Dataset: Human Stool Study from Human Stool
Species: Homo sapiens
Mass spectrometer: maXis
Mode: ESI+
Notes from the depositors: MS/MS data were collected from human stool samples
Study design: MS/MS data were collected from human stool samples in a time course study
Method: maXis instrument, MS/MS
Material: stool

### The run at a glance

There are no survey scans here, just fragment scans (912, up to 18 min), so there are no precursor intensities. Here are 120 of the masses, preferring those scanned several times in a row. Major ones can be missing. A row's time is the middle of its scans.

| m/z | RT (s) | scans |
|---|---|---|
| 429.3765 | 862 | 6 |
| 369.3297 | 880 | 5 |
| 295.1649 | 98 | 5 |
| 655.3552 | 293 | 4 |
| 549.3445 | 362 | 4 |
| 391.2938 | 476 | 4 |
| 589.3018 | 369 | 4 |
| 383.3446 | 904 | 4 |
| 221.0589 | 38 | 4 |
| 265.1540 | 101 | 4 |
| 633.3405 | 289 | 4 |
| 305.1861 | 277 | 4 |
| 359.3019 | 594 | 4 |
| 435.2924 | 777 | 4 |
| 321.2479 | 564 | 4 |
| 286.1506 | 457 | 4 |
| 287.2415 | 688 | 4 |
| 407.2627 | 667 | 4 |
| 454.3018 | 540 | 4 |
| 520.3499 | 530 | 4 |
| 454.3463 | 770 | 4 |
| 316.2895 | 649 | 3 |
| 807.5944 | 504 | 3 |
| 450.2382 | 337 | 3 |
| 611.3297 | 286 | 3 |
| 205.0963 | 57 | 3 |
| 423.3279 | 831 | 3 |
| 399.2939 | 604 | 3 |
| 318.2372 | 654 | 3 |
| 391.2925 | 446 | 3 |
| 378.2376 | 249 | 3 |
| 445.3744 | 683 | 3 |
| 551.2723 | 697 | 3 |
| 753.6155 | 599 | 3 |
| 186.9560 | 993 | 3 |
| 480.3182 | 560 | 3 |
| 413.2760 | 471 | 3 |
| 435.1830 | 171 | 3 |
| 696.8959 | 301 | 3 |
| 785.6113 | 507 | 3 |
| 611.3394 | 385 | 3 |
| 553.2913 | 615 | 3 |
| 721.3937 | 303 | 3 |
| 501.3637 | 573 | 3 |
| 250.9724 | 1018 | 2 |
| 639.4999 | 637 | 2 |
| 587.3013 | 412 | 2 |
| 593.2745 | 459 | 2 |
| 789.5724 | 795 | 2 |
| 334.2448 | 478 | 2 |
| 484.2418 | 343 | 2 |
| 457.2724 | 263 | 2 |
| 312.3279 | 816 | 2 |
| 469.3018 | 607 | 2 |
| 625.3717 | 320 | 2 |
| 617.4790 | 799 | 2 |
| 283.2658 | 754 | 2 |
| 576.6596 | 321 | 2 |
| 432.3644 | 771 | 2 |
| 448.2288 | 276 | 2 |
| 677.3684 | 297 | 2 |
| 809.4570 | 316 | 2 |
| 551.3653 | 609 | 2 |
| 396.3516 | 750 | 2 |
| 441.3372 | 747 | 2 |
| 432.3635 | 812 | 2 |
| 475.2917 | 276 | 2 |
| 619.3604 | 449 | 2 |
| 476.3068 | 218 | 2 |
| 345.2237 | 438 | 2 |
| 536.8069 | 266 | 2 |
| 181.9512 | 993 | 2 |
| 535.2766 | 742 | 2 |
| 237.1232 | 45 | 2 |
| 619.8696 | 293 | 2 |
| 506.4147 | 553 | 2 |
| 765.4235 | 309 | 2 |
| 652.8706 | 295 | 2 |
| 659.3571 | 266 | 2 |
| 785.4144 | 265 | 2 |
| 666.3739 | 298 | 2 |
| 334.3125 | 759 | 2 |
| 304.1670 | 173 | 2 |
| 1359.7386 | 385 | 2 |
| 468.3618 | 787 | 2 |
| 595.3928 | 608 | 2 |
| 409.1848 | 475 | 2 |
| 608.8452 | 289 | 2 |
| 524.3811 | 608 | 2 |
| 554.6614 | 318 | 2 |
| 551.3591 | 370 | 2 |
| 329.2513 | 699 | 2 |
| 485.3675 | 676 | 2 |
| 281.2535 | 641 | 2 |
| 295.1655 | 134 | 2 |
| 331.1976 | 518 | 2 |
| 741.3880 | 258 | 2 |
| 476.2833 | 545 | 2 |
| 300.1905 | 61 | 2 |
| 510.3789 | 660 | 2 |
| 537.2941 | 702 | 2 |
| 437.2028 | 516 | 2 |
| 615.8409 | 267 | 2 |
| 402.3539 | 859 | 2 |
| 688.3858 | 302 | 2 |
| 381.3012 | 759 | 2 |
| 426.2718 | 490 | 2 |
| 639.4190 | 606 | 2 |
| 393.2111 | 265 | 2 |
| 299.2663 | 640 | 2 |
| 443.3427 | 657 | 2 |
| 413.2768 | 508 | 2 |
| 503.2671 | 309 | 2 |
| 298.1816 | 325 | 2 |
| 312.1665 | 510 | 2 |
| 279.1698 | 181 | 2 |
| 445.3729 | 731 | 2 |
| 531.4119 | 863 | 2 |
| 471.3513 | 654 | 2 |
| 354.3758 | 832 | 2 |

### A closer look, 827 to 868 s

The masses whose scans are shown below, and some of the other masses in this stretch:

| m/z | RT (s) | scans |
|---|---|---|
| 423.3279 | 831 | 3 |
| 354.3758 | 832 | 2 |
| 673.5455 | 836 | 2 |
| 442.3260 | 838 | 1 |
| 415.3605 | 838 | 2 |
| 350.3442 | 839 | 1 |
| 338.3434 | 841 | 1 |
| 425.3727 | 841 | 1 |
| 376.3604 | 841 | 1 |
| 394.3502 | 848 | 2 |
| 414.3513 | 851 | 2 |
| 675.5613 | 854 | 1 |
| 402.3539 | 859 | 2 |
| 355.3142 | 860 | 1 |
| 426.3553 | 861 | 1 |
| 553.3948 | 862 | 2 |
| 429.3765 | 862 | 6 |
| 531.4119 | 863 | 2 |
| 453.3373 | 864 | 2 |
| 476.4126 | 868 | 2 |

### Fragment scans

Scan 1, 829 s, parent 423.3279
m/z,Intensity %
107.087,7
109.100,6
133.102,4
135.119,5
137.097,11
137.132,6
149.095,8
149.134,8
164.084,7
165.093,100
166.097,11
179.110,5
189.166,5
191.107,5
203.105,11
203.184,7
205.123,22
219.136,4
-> Best ion formula, uncertain: C29H43O2+. Confidence 0.69.
Candidates, with the chance of each: Vatiquinone, CC(C)=CCCC(C)=CCCC(C)=CCCC(C)(O)CCC1=C(C)C(=O)C(C)=C(C)C1=O as [M+H-H2O]+ 0.07 | CC(C=CC1C(C)CCCC1(C)C)=CC=CC1(C)CCc2c(C)c(O)c(C)c(C)c2O1 as [M+H]+ 0.06 | CC(C)=CCCC(C)=CCCC(C)=CC=CC1(C)CCc2c(C)c(O)c(C)c(C)c2O1 as [M+H]+ (in silico) 0.04 | none of these 0.83
Fragment ions: 219.136 = C14H19O2+ | 205.123 = C13H17O2+ | 203.105 = C13H15O2+ | 191.107 = C12H15O2+ | 165.093 = C10H13O2+ | 149.134 = C11H17+ | 149.095 = C10H13O+ | 137.132 = C10H17+ | 137.097 = C9H13O+ | 133.102 = C10H13+ | 109.100 = C8H13+ | 107.087 = C8H11+

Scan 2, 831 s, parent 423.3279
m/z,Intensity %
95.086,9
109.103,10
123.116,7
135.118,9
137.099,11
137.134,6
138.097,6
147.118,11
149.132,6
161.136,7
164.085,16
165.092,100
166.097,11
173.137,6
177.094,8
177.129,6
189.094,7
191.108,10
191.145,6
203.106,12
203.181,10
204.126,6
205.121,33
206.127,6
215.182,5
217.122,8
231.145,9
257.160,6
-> Best ion formula, uncertain: C29H43O2+. Confidence 0.69.
Candidates, with the chance of each: Vatiquinone, CC(C)=CCCC(C)=CCCC(C)=CCCC(C)(O)CCC1=C(C)C(=O)C(C)=C(C)C1=O as [M+H-H2O]+ 0.07 | CC(C=CC1C(C)CCCC1(C)C)=CC=CC1(C)CCc2c(C)c(O)c(C)c(C)c2O1 as [M+H]+ 0.06 | CC(C)=CCCC(C)=CCCC(C)=CC=CC1(C)CCc2c(C)c(O)c(C)c(C)c2O1 as [M+H]+ (in silico) 0.04 | none of these 0.83
Fragment ions: 217.122 = C14H17O2+ | 205.121 = C13H17O2+ | 203.181 = C15H23+ | 203.106 = C13H15O2+ | 191.145 = C13H19O+ | 191.108 = C12H15O2+ | 177.129 = C12H17O+ | 165.092 = C10H13O2+ | 149.132 = C11H17+ | 147.118 = C11H15+ | 137.134 = C10H17+ | 135.118 = C10H15+ | 123.116 = C9H15+ | 95.086 = C7H11+

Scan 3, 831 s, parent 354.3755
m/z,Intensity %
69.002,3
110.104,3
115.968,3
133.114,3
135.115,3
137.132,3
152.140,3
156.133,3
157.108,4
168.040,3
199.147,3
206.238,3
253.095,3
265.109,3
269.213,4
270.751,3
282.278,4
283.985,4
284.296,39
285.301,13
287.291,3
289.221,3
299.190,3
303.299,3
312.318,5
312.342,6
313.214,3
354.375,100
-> Best ion formula, uncertain: C23H48NO+. Confidence 0.65.
Fragment ions: 354.375 = C23H48NO+ (precursor) | 284.296 = C18H38NO+ (C5H10 lost) | 282.278 = C18H36NO+ (C5H12 lost) | 137.132 = C10H17+

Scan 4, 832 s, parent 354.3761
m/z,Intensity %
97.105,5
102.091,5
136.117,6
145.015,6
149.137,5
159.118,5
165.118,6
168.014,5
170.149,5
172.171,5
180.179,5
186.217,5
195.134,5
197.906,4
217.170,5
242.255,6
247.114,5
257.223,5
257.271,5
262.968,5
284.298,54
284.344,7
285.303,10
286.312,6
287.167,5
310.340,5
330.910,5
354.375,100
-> Ion formula C23H48NO+; adduct and structure open. This scan alone may not settle the call.

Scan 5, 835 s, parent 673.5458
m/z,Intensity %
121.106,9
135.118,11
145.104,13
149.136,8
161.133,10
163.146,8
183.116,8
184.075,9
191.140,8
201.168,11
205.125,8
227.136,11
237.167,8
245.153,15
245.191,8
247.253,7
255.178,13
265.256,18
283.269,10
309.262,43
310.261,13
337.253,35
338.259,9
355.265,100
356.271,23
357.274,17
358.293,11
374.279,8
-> Best ion formula, uncertain: C42H73O6+. This scan alone may not settle the call.

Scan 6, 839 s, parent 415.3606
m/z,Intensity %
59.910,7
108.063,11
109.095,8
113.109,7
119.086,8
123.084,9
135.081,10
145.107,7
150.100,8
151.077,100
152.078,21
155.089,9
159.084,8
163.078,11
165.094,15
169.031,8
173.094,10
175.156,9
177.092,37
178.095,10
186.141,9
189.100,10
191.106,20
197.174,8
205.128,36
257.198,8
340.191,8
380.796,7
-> Best ion formula, uncertain: C28H47O2+. This scan alone may not settle the call. Much of the strong signal is not assigned to this ion.

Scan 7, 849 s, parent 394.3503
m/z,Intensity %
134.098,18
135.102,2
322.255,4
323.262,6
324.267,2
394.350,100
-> [M+H]+ of C28H43N; best candidate, uncertain: DODPA, CC(C)(C)CC(C)(C)c1ccc(Nc2ccc(C(C)(C)CC(C)(C)C)cc2)cc1. This scan alone may not settle the call. Confidence 0.66.
Candidates for C28H43N [M+H]+, with the chance of each: DODPA, CC(C)(C)CC(C)(C)c1ccc(Nc2ccc(C(C)(C)CC(C)(C)C)cc2)cc1 0.66 | CCCCCC(C)(C)c1ccc(Nc2ccc(C(C)(C)CCCCC)cc2)cc1 0.11 | CCC(C)(C)C(C)(C)c1ccc(Nc2ccc(C(C)(C)C(C)(C)CC)cc2)cc1 0.04 | none of these 0.19
Fragment ions: 394.350 = C28H44N+ (precursor) | 322.255 = C23H32N+ (C5H12 lost) | 134.098 = C9H12N+

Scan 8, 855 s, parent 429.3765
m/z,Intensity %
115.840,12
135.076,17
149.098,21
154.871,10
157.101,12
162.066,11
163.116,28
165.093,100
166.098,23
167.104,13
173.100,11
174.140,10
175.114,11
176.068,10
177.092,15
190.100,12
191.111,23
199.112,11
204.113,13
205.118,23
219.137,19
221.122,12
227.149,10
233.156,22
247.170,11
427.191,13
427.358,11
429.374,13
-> Ion formula C29H49O2+; adduct and structure open. This scan alone may not settle the call.

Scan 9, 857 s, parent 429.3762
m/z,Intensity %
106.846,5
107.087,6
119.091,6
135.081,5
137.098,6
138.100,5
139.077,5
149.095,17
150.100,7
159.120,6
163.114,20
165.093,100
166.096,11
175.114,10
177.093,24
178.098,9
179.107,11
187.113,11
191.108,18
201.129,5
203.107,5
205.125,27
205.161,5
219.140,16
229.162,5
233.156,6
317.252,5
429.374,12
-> Ion formula C29H49O2+; adduct and structure open. This scan alone may not settle the call. Confidence 0.90.
Fragment ions: 429.374 = C29H49O2+ (precursor) | 233.156 = C15H21O2+ | 219.140 = C14H19O2+ | 205.161 = C14H21O+ | 205.125 = C13H17O2+ | 203.107 = C13H15O2+ | 201.129 = C14H17O+ | 191.108 = C12H15O2+ | 187.113 = C13H15O+ | 179.107 = C11H15O2+ | 177.093 = C11H13O2+ | 165.093 = C10H13O2+ | 149.095 = C10H13O+ | 139.077 = C8H11O2+ | 137.098 = C9H13O+ | 135.081 = C9H11O+ | 107.087 = C8H11+

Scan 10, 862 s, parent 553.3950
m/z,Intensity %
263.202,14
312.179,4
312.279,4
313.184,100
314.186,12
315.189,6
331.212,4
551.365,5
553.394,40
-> Best ion formula, uncertain: C35H53O5+. This scan alone may not settle the call. Much of the strong signal is not assigned to this ion.

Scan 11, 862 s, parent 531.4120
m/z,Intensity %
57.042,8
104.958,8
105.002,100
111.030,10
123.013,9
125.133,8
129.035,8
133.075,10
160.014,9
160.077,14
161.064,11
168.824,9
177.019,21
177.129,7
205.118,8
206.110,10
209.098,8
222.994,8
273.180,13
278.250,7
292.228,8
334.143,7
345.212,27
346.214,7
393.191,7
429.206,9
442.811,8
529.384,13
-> C30H59O5S+; most likely C30H58O5S as [M+H]+. No structure assigned. This scan alone may not settle the call. Confidence 0.75.
Candidates for C30H58O5S [M+H]+, with the chance of each: Didodecyl 3,3'-sulphinylbispropionate, CCCCCCCCCCCCOC(=O)CC[S+]([O-])CCC(=O)OCCCCCCCCCCCC 0.18 | CCCCCCCCCCCCOC(=O)CCSCCC(=O)OCCCCCCC(O)CCCCC 0.12 | none of these 0.70
Fragment ions: 345.212 = C18H33O4S+ | 161.064 = C7H13O2S+ | 125.133 = C9H17+ | 111.030 = C2H7O5+ | 105.002 = C3H5O2S+

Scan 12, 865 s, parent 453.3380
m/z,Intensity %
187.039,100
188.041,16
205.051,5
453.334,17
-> Best ion formula, uncertain: C30H45O3+. This scan alone may not settle the call. Confidence 0.68.
Fragment ions: 453.334 = C30H45O3+ (precursor) | 187.039 = C11H7O3+

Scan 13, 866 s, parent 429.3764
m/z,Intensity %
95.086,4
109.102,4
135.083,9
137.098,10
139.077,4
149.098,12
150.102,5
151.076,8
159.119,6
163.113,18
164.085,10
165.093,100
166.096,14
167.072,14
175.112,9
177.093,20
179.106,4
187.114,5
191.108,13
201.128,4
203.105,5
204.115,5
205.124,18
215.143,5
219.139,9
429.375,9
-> Ion formula C29H49O2+; adduct and structure open. Confidence 0.93. Likely class: Prenol lipids. This scan alone may not settle the call.
Fragment ions: 429.375 = C29H49O2+ (precursor) | 219.139 = C14H19O2+ | 215.143 = C15H19O+ | 205.124 = C13H17O2+ | 203.105 = C13H15O2+ | 201.128 = C14H17O+ | 191.108 = C12H15O2+ | 187.114 = C13H15O+ | 179.106 = C11H15O2+ | 177.093 = C11H13O2+ | 175.112 = C12H15O+ | 165.093 = C10H13O2+ | 163.113 = C11H15O+ | 151.076 = C9H11O2+ | 149.098 = C10H13O+ | 139.077 = C8H11O2+ | 137.098 = C9H13O+ | 109.102 = C8H13+ | 95.086 = C7H11+

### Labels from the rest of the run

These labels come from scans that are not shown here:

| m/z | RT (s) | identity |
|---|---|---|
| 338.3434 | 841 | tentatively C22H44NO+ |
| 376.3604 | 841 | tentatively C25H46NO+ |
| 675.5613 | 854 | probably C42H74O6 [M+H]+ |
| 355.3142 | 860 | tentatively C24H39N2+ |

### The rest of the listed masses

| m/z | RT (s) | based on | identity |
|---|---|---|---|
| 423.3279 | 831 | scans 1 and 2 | tentatively C29H43O2+ |
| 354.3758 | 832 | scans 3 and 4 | tentatively C23H48NO+ |
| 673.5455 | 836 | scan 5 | tentatively C42H73O6+ |
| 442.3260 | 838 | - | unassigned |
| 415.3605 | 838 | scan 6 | tentatively C28H47O2+ (the spectrum may be mixed) |
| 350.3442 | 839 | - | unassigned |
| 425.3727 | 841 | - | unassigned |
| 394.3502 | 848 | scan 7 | tentatively DODPA, C28H43N [M+H]+, usually a lab contaminant |
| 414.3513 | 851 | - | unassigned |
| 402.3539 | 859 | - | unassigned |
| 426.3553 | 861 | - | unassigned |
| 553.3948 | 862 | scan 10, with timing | tentatively C35H53O5+ (the spectrum may be mixed), though it may just be [M+Na]+ of the molecule that gives 531.4119 (C30H58O5S) |
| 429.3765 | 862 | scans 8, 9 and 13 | probably C29H49O2+ |
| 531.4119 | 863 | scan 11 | probably C30H58O5S [M+H]+ |
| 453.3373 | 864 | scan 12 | tentatively C30H45O3+ |
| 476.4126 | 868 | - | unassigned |